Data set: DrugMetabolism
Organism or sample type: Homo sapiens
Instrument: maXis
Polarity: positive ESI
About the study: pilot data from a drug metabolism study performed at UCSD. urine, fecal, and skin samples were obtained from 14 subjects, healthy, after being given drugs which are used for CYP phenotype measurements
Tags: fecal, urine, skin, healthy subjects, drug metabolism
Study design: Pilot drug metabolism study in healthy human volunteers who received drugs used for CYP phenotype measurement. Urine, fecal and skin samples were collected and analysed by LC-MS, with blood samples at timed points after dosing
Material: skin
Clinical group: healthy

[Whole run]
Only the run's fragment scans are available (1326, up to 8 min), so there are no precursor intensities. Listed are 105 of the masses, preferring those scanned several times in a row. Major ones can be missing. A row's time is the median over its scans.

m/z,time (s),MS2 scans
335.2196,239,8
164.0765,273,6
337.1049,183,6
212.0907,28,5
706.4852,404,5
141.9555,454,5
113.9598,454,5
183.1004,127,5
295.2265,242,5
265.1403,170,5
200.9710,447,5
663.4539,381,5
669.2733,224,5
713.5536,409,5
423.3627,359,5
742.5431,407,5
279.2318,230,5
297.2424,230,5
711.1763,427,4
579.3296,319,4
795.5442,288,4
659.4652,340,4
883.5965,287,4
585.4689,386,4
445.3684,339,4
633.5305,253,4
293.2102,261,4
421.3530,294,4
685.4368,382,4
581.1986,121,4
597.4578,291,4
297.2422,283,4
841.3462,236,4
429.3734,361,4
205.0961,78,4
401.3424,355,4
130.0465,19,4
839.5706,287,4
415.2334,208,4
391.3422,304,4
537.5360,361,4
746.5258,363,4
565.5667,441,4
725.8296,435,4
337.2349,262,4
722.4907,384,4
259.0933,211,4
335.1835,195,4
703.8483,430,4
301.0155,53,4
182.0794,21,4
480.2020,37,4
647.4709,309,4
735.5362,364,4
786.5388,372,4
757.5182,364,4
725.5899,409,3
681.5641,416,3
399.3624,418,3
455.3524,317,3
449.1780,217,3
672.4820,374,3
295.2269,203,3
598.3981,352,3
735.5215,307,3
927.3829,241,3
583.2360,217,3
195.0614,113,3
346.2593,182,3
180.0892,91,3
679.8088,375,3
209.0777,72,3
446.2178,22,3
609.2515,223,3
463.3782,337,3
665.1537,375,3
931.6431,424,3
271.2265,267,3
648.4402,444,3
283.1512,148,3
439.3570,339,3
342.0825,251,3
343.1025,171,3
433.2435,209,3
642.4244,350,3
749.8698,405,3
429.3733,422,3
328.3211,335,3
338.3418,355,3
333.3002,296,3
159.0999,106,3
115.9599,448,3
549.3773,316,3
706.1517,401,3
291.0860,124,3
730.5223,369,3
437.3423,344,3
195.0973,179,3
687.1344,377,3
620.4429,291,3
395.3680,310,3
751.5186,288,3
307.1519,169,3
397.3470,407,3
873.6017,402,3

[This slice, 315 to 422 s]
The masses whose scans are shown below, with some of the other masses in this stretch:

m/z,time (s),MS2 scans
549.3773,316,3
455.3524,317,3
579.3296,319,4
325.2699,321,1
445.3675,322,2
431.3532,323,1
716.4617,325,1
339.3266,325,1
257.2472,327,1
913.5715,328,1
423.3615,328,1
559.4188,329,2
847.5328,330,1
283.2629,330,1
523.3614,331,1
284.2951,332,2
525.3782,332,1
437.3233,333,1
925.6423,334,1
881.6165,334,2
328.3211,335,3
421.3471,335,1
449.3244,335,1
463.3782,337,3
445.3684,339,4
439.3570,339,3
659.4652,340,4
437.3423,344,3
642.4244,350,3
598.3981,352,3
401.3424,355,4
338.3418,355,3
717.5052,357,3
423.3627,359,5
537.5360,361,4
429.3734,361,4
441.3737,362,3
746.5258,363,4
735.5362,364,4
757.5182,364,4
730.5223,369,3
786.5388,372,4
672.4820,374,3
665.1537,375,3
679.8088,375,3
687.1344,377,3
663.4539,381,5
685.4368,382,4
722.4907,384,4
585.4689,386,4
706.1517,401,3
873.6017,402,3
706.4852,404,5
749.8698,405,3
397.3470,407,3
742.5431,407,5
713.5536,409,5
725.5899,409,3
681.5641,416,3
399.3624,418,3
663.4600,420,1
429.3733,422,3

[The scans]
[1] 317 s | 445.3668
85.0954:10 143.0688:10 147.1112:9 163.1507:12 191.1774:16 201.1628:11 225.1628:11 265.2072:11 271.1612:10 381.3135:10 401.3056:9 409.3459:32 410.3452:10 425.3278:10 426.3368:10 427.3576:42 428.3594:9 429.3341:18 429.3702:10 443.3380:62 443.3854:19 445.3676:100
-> Best ion formula, uncertain: C29H49O3+.

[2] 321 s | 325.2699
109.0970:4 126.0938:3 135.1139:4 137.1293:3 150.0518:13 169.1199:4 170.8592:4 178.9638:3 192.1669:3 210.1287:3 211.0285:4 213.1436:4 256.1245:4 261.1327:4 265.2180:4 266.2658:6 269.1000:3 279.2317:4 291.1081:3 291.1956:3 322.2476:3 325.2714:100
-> Best ion formula, uncertain: C20H37O3+. This scan alone may not settle the call.

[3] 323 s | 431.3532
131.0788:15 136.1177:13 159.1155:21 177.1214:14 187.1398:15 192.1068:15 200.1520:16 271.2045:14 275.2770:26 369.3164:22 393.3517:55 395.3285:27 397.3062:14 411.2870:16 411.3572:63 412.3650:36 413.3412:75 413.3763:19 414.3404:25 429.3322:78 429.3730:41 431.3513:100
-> Best ion formula, uncertain: C28H47O3+.

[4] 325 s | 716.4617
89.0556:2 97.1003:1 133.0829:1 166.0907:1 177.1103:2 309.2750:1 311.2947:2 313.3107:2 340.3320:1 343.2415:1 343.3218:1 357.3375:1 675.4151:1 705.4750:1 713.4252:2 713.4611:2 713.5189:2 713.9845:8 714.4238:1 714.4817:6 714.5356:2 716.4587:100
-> Best ion formula, uncertain: C34H70NO12S+. This scan alone may not settle the call.

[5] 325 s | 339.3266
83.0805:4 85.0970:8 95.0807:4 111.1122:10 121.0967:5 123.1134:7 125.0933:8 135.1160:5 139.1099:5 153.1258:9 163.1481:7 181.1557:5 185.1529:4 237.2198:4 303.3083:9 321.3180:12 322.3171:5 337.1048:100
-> Best ion formula, uncertain: C22H43O2+. Some main peaks are unassigned, so the spectrum may be mixed.

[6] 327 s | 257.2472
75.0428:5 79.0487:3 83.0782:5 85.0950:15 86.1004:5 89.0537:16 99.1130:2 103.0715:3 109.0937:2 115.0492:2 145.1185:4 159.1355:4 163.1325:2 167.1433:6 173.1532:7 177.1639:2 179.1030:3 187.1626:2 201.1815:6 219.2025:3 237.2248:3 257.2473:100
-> Best ion formula, uncertain: C16H33O2+.

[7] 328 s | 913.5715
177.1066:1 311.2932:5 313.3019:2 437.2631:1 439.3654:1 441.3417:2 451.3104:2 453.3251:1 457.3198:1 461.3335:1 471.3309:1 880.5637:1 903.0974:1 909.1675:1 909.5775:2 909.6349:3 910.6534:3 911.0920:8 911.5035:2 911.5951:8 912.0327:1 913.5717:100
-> Best ion formula, uncertain: C40H85N2O20+. This ion alone may not settle the call.

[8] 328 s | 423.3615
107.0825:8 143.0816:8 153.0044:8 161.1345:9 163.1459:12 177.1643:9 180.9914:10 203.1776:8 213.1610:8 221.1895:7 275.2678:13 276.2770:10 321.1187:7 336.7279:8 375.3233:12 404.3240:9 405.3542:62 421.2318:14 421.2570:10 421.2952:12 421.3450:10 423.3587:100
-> Best ion formula, uncertain: C30H47O+. This scan alone may not settle the call.

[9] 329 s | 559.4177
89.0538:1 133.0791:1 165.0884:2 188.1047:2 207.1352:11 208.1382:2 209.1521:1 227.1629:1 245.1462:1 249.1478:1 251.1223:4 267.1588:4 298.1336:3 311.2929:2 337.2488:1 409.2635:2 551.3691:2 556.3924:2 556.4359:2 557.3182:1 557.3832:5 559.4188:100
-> C29H60NaO8+; most likely C29H60O8 as [M+Na]+. No structure assigned. This ion alone may not settle the call. Estimated probability 0.89.
Peaks:
  559.4188 C29H60NaO8+ (precursor)
  311.2929 C20H39O2+
  267.1588 C15H23O4+
  249.1478 C15H21O3+

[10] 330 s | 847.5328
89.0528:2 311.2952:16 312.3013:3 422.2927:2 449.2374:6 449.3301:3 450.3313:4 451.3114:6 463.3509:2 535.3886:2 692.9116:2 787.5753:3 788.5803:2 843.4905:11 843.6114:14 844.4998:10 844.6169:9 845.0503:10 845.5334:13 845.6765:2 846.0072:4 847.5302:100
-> Best ion formula, uncertain: C45H81KN2O8P+. This ion alone may not settle the call.

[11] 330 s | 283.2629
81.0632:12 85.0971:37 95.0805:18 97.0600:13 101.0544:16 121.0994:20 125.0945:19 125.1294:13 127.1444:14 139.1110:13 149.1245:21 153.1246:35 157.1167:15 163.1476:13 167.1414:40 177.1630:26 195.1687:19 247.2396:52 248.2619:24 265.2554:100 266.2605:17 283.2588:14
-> Ion formula C18H35O2+; adduct and structure open. Some main peaks are unassigned, so the spectrum may be mixed.

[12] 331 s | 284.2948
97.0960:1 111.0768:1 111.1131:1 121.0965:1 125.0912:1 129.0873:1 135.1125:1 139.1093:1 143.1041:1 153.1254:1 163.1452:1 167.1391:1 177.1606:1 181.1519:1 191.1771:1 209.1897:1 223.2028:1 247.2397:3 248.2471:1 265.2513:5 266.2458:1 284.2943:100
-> Best ion formula, uncertain: C18H38NO+.

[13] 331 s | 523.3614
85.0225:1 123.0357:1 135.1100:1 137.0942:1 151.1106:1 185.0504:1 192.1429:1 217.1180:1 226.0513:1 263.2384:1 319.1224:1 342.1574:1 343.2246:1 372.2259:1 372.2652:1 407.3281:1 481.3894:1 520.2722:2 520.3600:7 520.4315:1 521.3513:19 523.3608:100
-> Best ion formula, uncertain: C28H52NaO7+. This scan alone may not settle the call.

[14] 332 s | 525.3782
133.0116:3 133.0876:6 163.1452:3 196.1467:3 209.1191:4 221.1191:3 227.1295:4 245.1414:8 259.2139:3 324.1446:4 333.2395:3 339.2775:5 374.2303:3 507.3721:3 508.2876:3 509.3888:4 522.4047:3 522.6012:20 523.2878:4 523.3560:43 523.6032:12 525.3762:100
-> Best ion formula, uncertain: C28H54NaO7+. This scan alone may not settle the call.

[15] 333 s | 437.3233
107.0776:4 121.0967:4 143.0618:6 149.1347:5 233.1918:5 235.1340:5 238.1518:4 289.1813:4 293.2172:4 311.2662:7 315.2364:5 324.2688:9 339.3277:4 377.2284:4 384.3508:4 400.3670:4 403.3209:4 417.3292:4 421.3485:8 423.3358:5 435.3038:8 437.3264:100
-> Best ion formula, uncertain: C24H46NaO5+. This ion alone may not settle the call.

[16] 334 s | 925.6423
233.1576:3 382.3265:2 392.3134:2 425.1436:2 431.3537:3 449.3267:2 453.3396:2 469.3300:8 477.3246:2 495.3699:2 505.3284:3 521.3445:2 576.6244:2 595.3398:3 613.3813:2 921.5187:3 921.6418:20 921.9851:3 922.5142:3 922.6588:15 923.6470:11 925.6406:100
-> Best ion formula, uncertain: C46H94NaO16+. This ion alone may not settle the call.

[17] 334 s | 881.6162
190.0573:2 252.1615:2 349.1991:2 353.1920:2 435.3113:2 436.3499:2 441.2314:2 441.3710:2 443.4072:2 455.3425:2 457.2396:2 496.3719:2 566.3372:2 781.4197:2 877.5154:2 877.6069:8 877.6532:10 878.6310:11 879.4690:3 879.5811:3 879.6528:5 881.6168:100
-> Best ion formula, uncertain: C44H90NaO15+. This ion alone may not settle the call.

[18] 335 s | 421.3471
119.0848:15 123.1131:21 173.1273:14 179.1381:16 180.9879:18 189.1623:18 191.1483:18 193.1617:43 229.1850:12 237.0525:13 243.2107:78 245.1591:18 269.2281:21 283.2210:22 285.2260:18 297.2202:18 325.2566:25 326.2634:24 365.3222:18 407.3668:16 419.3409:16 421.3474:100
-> Best ion formula, uncertain: C30H45O+.

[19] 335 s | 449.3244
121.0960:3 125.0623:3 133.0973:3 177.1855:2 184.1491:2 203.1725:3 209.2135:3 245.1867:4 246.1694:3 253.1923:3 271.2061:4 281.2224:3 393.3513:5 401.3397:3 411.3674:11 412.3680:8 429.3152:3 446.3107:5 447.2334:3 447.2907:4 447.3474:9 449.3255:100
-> Best ion formula, uncertain: C25H46NaO5+. This ion alone may not settle the call.

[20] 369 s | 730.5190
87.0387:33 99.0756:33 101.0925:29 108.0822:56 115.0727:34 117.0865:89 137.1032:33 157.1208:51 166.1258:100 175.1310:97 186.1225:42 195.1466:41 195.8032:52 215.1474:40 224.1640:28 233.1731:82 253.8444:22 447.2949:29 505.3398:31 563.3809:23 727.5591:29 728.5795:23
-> Best ion formula, uncertain: C41H74NNaO6P+. This ion alone may not settle the call.

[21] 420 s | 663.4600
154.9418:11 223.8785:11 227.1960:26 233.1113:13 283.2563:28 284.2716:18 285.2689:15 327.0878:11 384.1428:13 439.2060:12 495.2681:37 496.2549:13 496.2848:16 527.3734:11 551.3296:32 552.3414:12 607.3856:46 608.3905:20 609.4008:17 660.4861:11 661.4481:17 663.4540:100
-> Best ion formula, uncertain: C42H64O4P+. This scan alone may not settle the call.

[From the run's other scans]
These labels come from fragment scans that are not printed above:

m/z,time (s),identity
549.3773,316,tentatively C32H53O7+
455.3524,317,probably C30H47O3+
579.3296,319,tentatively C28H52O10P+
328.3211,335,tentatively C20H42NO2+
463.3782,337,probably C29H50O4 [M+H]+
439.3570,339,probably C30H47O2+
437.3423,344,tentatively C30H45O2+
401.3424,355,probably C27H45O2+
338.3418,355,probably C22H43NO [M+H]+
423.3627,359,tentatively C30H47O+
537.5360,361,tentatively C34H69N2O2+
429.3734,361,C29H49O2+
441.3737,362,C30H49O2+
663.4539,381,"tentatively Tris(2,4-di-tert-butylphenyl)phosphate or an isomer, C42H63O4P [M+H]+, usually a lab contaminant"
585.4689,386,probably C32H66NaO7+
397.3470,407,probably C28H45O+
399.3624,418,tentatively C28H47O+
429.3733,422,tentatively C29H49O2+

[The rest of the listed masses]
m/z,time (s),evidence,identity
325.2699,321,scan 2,tentatively C20H37O3+
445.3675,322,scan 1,tentatively C29H49O3+
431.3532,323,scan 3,tentatively C28H47O3+
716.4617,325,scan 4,"tentatively C34H70NO12S+, in a PEG-type series, so probably a contaminant"
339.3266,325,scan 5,tentatively C22H43O2+ (the spectrum may be mixed)
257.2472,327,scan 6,tentatively C16H33O2+
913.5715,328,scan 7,tentatively C40H85N2O20+
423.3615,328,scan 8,tentatively C30H47O+
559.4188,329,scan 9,probably C29H60O8 [M+Na]+
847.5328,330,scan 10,tentatively C45H81KN2O8P+
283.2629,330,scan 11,probably C18H35O2+ (the spectrum may be mixed)
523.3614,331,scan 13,tentatively C28H52NaO7+
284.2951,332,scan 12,tentatively C18H38NO+
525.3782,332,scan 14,tentatively C28H54NaO7+
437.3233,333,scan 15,tentatively C24H46NaO5+
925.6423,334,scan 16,tentatively C46H94NaO16+
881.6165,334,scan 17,tentatively C44H90NaO15+
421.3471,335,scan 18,tentatively C30H45O+
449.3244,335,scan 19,tentatively C25H46NaO5+
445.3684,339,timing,probably [M+H-H2O]+ of the molecule that gives 463.3782 (C29H50O4)
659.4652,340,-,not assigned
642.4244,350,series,"likely a PEG-type polymer or detergent, in a series with steps of C2H4O"
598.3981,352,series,"likely a PEG-type polymer or detergent, in a series with steps of C2H4O"
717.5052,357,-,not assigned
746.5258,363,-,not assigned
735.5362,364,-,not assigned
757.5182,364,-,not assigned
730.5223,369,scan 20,tentatively C41H74NNaO6P+
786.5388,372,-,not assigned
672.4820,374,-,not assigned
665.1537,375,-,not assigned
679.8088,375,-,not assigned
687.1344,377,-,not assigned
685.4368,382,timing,"probably [M+Na]+ of the molecule that gives 663.4539 (tentatively Tris(2,4-di-tert-butylphenyl)phosphate or an isomer), usually a lab contaminant"
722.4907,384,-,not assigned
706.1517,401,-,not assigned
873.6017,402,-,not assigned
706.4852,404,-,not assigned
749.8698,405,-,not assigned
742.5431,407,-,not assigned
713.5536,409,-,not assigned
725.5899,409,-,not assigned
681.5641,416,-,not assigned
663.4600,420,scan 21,tentatively C42H64O4P+

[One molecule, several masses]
- At 337 s, 2 masses probably come from one molecule, C29H50O4: 463.3782 [M+H]+ and 445.3684 [M+H-H2O]+.
- At 381 s, 2 masses probably come from one molecule, tentatively Tris(2,4-di-tert-butylphenyl)phosphate or an isomer (C42H63O4P), usually a lab contaminant: 663.4539 [M+H]+ and 685.4368 [M+Na]+.